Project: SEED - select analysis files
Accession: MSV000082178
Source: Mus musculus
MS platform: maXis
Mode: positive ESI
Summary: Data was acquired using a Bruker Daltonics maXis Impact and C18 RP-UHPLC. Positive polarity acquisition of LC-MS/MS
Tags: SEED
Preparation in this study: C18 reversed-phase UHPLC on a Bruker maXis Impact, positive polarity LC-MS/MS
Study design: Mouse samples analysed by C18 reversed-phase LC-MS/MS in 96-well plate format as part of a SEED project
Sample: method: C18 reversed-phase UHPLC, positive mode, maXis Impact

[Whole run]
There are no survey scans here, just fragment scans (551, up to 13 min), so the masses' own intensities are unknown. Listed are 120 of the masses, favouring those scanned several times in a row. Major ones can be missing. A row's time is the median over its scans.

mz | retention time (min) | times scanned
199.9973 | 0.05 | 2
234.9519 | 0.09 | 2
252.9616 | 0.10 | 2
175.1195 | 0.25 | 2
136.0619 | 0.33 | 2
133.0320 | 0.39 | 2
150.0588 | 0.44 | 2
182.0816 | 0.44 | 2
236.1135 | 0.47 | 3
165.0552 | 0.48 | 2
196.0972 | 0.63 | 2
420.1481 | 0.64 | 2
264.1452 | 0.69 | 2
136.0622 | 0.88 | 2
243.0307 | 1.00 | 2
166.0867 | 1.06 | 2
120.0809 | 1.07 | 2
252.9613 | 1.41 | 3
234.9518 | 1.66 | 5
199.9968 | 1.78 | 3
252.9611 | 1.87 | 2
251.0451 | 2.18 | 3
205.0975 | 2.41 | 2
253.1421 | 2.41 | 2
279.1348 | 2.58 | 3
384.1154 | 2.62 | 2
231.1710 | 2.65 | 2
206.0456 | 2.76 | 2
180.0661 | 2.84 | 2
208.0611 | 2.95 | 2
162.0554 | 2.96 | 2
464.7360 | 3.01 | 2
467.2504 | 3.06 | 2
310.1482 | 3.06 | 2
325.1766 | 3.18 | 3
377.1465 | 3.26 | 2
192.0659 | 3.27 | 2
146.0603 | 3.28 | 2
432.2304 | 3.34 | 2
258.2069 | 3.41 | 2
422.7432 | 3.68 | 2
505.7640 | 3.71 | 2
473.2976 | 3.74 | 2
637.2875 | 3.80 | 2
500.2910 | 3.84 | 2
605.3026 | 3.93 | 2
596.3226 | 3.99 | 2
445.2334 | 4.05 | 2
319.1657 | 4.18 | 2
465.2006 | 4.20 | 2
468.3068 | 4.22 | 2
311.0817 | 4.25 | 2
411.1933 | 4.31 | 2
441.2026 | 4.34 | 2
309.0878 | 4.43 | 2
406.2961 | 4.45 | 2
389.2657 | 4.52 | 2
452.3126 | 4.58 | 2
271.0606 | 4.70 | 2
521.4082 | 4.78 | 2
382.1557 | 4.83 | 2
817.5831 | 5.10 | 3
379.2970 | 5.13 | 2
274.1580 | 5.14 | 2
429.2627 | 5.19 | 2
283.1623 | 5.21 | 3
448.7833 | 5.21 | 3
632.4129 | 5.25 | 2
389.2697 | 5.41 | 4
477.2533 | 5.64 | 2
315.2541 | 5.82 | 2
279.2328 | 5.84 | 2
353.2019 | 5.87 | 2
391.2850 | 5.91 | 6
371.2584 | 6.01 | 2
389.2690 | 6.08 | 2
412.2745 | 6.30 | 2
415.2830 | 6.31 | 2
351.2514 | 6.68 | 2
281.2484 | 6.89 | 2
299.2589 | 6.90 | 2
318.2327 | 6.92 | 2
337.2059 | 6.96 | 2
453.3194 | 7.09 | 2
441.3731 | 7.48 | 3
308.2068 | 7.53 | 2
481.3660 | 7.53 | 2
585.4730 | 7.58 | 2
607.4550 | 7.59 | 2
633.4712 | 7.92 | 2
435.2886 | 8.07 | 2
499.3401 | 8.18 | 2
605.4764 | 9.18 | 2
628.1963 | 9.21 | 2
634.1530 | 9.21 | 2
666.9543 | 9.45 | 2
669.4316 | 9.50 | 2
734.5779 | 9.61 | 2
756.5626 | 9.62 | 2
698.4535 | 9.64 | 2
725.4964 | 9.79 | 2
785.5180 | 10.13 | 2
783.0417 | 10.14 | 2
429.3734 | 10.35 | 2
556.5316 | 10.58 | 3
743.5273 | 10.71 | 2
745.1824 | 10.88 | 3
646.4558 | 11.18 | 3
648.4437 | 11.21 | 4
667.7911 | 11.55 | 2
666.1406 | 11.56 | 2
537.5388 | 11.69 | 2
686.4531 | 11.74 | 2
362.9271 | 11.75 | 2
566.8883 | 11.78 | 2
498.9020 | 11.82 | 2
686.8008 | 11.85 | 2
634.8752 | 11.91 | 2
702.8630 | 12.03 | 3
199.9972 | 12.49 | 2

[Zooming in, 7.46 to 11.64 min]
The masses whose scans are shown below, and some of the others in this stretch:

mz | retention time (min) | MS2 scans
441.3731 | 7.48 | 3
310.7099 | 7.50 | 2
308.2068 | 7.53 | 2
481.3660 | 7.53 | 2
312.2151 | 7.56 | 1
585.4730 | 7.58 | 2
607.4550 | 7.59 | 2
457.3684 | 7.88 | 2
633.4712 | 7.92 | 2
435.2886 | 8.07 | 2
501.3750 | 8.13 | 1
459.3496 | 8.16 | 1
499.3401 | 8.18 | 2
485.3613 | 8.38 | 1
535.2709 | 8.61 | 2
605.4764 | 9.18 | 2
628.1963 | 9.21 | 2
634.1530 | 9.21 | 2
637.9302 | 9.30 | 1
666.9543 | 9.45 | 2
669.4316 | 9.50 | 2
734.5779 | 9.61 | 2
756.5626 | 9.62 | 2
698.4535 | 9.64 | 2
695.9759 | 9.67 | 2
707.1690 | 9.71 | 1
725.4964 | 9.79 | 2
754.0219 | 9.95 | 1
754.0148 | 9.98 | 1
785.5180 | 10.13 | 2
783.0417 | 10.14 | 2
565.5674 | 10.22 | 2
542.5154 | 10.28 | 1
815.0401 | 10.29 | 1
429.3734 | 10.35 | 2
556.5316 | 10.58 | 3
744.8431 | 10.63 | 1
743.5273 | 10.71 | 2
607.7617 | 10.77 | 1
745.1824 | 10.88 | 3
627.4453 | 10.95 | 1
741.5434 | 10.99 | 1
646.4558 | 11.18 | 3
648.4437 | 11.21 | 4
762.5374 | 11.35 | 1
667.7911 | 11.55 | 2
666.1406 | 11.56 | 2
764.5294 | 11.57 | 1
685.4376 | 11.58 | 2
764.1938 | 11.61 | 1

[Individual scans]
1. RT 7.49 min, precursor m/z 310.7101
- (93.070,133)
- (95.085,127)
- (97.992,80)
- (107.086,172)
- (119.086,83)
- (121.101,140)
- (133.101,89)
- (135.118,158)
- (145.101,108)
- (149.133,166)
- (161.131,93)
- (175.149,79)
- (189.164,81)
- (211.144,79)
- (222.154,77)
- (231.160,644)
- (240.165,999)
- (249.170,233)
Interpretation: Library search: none. No formula scored well. By mass alone: 107.086 C8H11+, 95.085 C7H11+, 93.070 C7H9+.

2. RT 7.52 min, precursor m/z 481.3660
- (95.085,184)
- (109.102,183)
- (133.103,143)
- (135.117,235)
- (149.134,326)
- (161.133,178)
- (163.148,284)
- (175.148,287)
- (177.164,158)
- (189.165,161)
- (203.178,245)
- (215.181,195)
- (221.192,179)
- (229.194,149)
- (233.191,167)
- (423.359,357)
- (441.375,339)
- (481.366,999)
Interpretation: Likely formula C30H50O3 ([M+Na]+, ion C30H50NaO3+).
Fragment ions: m/z 95.085 C7H11+; m/z 109.102 C8H13+; m/z 135.117 C10H15+; m/z 161.133 C12H17+; m/z 163.148 C12H19+; m/z 175.148 C13H19+; m/z 177.164 C13H21+; m/z 189.165 C14H21+; m/z 221.192 C15H25O+; m/z 233.191 C16H25O+; m/z 423.359 C28H48NaO+; m/z 441.375 C30H49O2+; m/z 481.366 C30H50NaO3+ precursor

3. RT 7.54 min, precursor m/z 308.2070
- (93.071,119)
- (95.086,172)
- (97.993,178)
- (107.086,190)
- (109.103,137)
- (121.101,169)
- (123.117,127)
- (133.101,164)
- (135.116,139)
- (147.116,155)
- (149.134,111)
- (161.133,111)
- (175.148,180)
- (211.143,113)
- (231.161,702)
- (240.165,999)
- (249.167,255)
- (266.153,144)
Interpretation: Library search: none. No formula scored well. By mass alone: 107.086 C8H11+, 95.086 C7H11+.

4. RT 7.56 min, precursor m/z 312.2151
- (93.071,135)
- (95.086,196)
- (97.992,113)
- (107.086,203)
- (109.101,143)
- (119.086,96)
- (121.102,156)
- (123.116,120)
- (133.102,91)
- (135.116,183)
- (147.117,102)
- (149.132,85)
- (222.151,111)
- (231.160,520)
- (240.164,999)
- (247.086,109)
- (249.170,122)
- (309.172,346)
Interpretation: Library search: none. No formula scored well. By mass alone: 149.132 C11H17+, 123.116 C9H15+, 109.101 C8H13+, 107.086 C8H11+, 95.086 C7H11+, 93.071 C7H9+.

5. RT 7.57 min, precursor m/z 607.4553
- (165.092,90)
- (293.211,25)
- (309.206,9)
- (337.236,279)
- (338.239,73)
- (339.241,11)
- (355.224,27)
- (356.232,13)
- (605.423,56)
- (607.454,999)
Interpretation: Tentative composition C34H64NaO7+.
Fragment ions: m/z 165.092 C10H13O2+; m/z 337.236 C18H34NaO4+; m/z 607.454 C34H64NaO7+ precursor

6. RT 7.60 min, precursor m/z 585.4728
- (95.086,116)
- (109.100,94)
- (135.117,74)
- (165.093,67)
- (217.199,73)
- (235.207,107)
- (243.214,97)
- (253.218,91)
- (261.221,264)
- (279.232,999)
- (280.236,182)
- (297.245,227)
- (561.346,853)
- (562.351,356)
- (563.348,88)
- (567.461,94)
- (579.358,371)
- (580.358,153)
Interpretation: Tentative composition C34H65O7+. This scan alone may not settle the call. Some main peaks are unassigned, so the spectrum may be mixed.

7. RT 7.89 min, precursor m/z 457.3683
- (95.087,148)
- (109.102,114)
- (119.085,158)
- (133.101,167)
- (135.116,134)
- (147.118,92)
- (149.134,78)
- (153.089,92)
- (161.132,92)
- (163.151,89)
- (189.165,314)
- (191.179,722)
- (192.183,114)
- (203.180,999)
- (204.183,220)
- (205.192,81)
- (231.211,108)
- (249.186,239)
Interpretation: [M+H]+ of C30H48O3; a weak lead is Oleanolic acid, CC1(C)CCC2(C(=O)O)CCC3(C)C(=CCC4C5(C)CCC(O)C(C)(C)C5CCC43C)C2C1 or something close to it. Likely class: Prenol lipids.
Ranked candidates for C30H48O3 [M+H]+: Oleanolic acid, CC1(C)CCC2(C(=O)O)CCC3(C)C(=CCC4C5(C)CCC(O)C(C)(C)C5CCC43C)C2C1 (0.21); Ursolic acid, CC1CCC2(C(=O)O)CCC3(C)C(=CCC4C5(C)CCC(O)C(C)(C)C5CCC43C)C2C1C (0.12); Katonic acid, CC1(C(=O)O)CCC2(C)CCC3(C)C(=CCC4C5(C)CCC(O)C(C)(C)C5CCC43C)C2C1 (0.07); Ursolic acid (Malol), CC1CC(C(=O)O)C2CCC3(C)C(=CCC4C5(C)CCC(O)C(C)(C)C5CCC43C)C2C1C (0.05); Oleanolic Acid (Caryophyllin), CC1(C)CC(C(=O)O)C2CCC3(C)C(=CCC4C5(C)CCC(O)C(C)(C)C5CCC43C)C2C1 (0.05); other (0.50)
Fragment ions: m/z 109.102 C8H13+; m/z 119.085 C9H11+; m/z 133.101 C10H13+; m/z 135.116 C10H15+; m/z 147.118 C11H15+; m/z 149.134 C11H17+; m/z 161.132 C12H17+; m/z 189.165 C14H21+; m/z 191.179 C14H23+; m/z 203.180 C15H23+; m/z 231.211 C17H27+; m/z 249.186 C16H25O2+

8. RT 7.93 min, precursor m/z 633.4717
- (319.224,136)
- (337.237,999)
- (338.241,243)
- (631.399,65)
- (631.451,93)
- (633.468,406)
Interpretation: Likely formula C36H66O7 ([M+Na]+, ion C36H66NaO7+).
Fragment ions: m/z 319.224 C18H32NaO3+; m/z 633.468 C36H66NaO7+ precursor

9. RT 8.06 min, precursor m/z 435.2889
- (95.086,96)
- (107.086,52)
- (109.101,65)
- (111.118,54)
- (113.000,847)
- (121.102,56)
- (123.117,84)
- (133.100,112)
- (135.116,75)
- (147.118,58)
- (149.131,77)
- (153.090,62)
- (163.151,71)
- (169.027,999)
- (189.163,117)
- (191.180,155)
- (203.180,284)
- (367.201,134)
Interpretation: Likely formula C22H43O6P ([M+H]+, ion C22H44O6P+). This scan alone may not settle the call.
Ranked candidates for C22H43O6P [M+H]+: CCCCCCCCC=CCCCCCCC=COCC(O)COP(=O)(O)OC (in silico) (0.12); other (0.88)
Fragment ions: m/z 95.086 C7H11+; m/z 107.086 C8H11+; m/z 109.101 C8H13+; m/z 111.118 C8H15+; m/z 113.000 CH6O4P+; m/z 121.102 C9H13+; m/z 123.117 C9H15+; m/z 135.116 C10H15+; m/z 169.027 C4H10O5P+; m/z 189.163 C14H21+; m/z 191.180 C14H23+; m/z 203.180 C15H23+

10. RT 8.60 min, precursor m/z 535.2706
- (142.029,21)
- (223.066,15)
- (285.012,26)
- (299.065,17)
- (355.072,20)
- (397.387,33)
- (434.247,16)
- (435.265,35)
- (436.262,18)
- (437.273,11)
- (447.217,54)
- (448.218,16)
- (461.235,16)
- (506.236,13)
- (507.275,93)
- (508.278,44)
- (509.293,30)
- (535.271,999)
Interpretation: Likely siloxane background ion. This scan alone may not settle the call.

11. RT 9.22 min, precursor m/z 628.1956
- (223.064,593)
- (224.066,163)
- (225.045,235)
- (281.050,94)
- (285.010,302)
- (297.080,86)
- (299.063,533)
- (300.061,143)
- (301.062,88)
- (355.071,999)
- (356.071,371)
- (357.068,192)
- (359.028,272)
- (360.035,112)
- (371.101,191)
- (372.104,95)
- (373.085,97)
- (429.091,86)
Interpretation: Likely siloxane background ion.

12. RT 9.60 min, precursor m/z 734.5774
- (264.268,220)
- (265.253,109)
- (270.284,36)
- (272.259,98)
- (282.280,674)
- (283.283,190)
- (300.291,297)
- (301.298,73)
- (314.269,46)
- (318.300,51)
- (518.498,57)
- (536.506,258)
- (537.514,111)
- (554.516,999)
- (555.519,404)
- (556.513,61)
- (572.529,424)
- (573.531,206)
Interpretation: Likely formula C40H79NO10 ([M+H]+, ion C40H80NO10+).
Fragment ions: m/z 264.268 C18H34N+; m/z 265.253 C18H33O+; m/z 272.259 C16H34NO2+; m/z 282.280 C18H36NO+; m/z 300.291 C18H38NO2+; m/z 314.269 C18H36NO3+; m/z 318.300 C18H40NO3+; m/z 536.506 C34H66NO3+; m/z 554.516 C34H68NO4+; m/z 572.529 C34H70NO5+

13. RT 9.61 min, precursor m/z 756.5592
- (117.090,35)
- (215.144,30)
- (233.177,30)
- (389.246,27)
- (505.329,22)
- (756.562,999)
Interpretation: Appears at about the same time as scan 12, and together they fit one molecule, C40H79NO10, as [M+H]+ there and [M+Na]+ here. [M+Na]+ of HexCer 34:0;O4, C40H79NO10. Another ion of the same compound would help confirm this.
Fragment ions: m/z 117.090 C6H13O2+; m/z 215.144 C15H19O+; m/z 756.562 C40H79NNaO10+ precursor

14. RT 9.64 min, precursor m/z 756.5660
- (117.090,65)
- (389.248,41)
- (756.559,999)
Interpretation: Comes out with scan 12, and the two masses fit one molecule, C40H79NO10, as [M+H]+ there and [M+Na]+ here. Probably HexCer 34:0;O4, C40H79NO10, as [M+Na]+. Another ion of the same compound would help confirm this.
Fragment ions: m/z 117.090 C6H13O2+; m/z 389.248 C27H33O2+; m/z 756.559 C40H79NNaO10+ precursor

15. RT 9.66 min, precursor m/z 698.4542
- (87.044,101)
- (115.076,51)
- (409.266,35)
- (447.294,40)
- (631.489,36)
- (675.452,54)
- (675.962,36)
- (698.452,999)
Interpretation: Likely siloxane background ion. This scan alone may not settle the call.

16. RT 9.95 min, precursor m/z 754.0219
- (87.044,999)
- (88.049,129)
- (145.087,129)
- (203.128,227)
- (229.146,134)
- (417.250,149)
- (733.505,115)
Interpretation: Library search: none. No formula scored well. By mass alone: 145.087 C7H13O3+, 87.044 C4H7O2+.

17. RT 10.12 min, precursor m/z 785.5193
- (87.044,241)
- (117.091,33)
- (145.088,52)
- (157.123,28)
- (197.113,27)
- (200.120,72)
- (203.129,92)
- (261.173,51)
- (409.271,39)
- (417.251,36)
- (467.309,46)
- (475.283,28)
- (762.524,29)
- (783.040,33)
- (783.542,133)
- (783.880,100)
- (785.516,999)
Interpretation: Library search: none. No formula scored well. By mass alone: 157.123 C9H17O2+, 117.091 C6H13O2+, 87.044 C4H7O2+.

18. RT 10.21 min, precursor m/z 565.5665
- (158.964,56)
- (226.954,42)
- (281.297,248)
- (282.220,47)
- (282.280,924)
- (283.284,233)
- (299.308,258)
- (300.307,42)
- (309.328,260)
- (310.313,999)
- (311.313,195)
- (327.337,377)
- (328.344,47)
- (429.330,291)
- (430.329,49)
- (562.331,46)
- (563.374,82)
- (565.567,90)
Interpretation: Likely N-[2-(hexadecanoylamino)ethyl]octadecanamide, CCCCCCCCCCCCCCCCCC(=O)NCCNC(=O)CCCCCCCCCCCCCCC or a close isomer (C36H72N2O2, [M+H]+). Likely class: Fatty Acyls.
Fragment ions: m/z 281.297 C18H37N2+; m/z 282.280 C18H36NO+; m/z 309.328 C20H41N2+; m/z 310.313 C20H40NO+; m/z 327.337 C20H43N2O+; m/z 565.567 C36H73N2O2+ precursor

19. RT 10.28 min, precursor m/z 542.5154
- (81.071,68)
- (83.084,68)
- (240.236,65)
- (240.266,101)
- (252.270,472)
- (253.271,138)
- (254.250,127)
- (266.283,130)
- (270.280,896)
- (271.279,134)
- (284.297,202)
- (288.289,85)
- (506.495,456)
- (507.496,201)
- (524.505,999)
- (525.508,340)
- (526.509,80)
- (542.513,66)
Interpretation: Likely formula C33H67NO4 ([M+H]+, ion C33H68NO4+). Likely class: Sphingolipids.
Fragment ions: m/z 81.071 C6H9+; m/z 252.270 C17H34N+; m/z 266.283 C18H36N+; m/z 270.280 C17H36NO+; m/z 284.297 C18H38NO+; m/z 288.289 C17H38NO2+; m/z 506.495 C33H64NO2+; m/z 524.505 C33H66NO3+; m/z 542.513 C33H68NO4+ precursor

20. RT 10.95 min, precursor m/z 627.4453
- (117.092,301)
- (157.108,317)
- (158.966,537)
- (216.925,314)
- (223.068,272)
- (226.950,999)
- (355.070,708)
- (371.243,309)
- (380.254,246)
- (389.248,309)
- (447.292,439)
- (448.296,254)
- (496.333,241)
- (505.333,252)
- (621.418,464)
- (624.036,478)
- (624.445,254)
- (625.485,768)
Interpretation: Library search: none. No formula scored well. By mass alone: 157.108 C6H13N4O+, 117.092 C6H13O2+.

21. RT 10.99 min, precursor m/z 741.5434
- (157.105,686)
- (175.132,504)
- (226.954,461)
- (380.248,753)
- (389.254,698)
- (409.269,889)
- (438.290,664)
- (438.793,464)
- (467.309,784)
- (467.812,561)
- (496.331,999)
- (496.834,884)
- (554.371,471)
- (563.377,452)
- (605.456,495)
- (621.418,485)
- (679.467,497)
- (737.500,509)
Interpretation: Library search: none. No formula scored well.

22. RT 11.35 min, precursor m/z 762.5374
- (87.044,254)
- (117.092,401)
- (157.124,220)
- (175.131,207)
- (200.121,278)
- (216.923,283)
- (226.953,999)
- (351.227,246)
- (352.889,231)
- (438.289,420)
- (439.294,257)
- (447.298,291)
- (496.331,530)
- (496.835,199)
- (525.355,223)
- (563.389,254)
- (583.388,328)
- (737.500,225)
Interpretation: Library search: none. No formula scored well. By mass alone: 117.092 C6H13O2+, 87.044 C4H7O2+.

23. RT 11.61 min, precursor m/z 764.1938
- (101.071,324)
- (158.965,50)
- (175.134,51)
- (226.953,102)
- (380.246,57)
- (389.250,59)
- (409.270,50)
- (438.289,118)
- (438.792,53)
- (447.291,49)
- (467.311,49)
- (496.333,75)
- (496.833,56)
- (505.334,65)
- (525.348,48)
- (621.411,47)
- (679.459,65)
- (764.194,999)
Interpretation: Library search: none. No formula scored well. By mass alone: 101.071 C4H9N2O+.

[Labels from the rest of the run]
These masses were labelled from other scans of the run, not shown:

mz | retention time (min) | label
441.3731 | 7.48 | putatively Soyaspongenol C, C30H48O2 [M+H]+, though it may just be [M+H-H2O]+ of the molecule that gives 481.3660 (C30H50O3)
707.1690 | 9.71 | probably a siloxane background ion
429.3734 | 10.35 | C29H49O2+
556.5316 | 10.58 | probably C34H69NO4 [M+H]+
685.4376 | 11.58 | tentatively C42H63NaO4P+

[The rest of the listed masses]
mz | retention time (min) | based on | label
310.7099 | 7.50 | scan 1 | not assigned
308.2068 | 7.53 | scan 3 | not assigned
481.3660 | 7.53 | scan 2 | probably C30H50O3 [M+Na]+
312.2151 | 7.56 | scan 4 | not assigned
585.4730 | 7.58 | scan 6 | tentatively C34H65O7+ (the spectrum may be mixed)
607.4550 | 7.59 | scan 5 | tentatively C34H64NaO7+
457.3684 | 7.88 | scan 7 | tentatively Oleanolic acid or an isomer, C30H48O3 [M+H]+
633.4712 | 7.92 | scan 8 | probably C36H66O7 [M+Na]+
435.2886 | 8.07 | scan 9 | probably C22H43O6P [M+H]+
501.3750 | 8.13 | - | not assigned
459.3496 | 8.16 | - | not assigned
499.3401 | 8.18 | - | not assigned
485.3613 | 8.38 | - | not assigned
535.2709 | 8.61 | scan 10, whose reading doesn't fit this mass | not assigned
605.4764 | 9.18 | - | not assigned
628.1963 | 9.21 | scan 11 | probably a siloxane background ion
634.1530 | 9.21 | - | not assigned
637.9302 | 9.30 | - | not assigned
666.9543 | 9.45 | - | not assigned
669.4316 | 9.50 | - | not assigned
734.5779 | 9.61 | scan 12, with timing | probably [M+H]+ of the molecule that gives 756.5626 (likely HexCer 34:0;O4)
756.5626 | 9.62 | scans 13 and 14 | likely HexCer 34:0;O4, C40H79NO10 [M+Na]+
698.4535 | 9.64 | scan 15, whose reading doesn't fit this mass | not assigned
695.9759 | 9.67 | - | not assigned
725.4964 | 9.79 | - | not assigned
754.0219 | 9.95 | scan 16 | not assigned
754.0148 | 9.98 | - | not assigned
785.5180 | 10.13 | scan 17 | not assigned
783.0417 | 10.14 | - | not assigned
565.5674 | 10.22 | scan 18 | likely N-[2-(hexadecanoylamino)ethyl]octadecanamide or an isomer, C36H72N2O2 [M+H]+, usually a lab contaminant
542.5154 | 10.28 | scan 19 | probably C33H67NO4 [M+H]+
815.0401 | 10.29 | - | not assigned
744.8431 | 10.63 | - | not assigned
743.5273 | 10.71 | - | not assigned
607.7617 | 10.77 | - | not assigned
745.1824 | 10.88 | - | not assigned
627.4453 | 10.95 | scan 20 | not assigned
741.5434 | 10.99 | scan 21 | not assigned
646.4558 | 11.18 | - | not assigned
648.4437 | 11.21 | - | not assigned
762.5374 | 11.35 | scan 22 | not assigned
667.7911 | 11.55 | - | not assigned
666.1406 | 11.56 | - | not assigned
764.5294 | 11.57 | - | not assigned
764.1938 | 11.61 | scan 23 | not assigned

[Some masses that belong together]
- At 9.62 min, 2 masses probably come from one molecule, likely HexCer 34:0;O4 (C40H79NO10): 756.5626 [M+Na]+ and 734.5779 [M+H]+.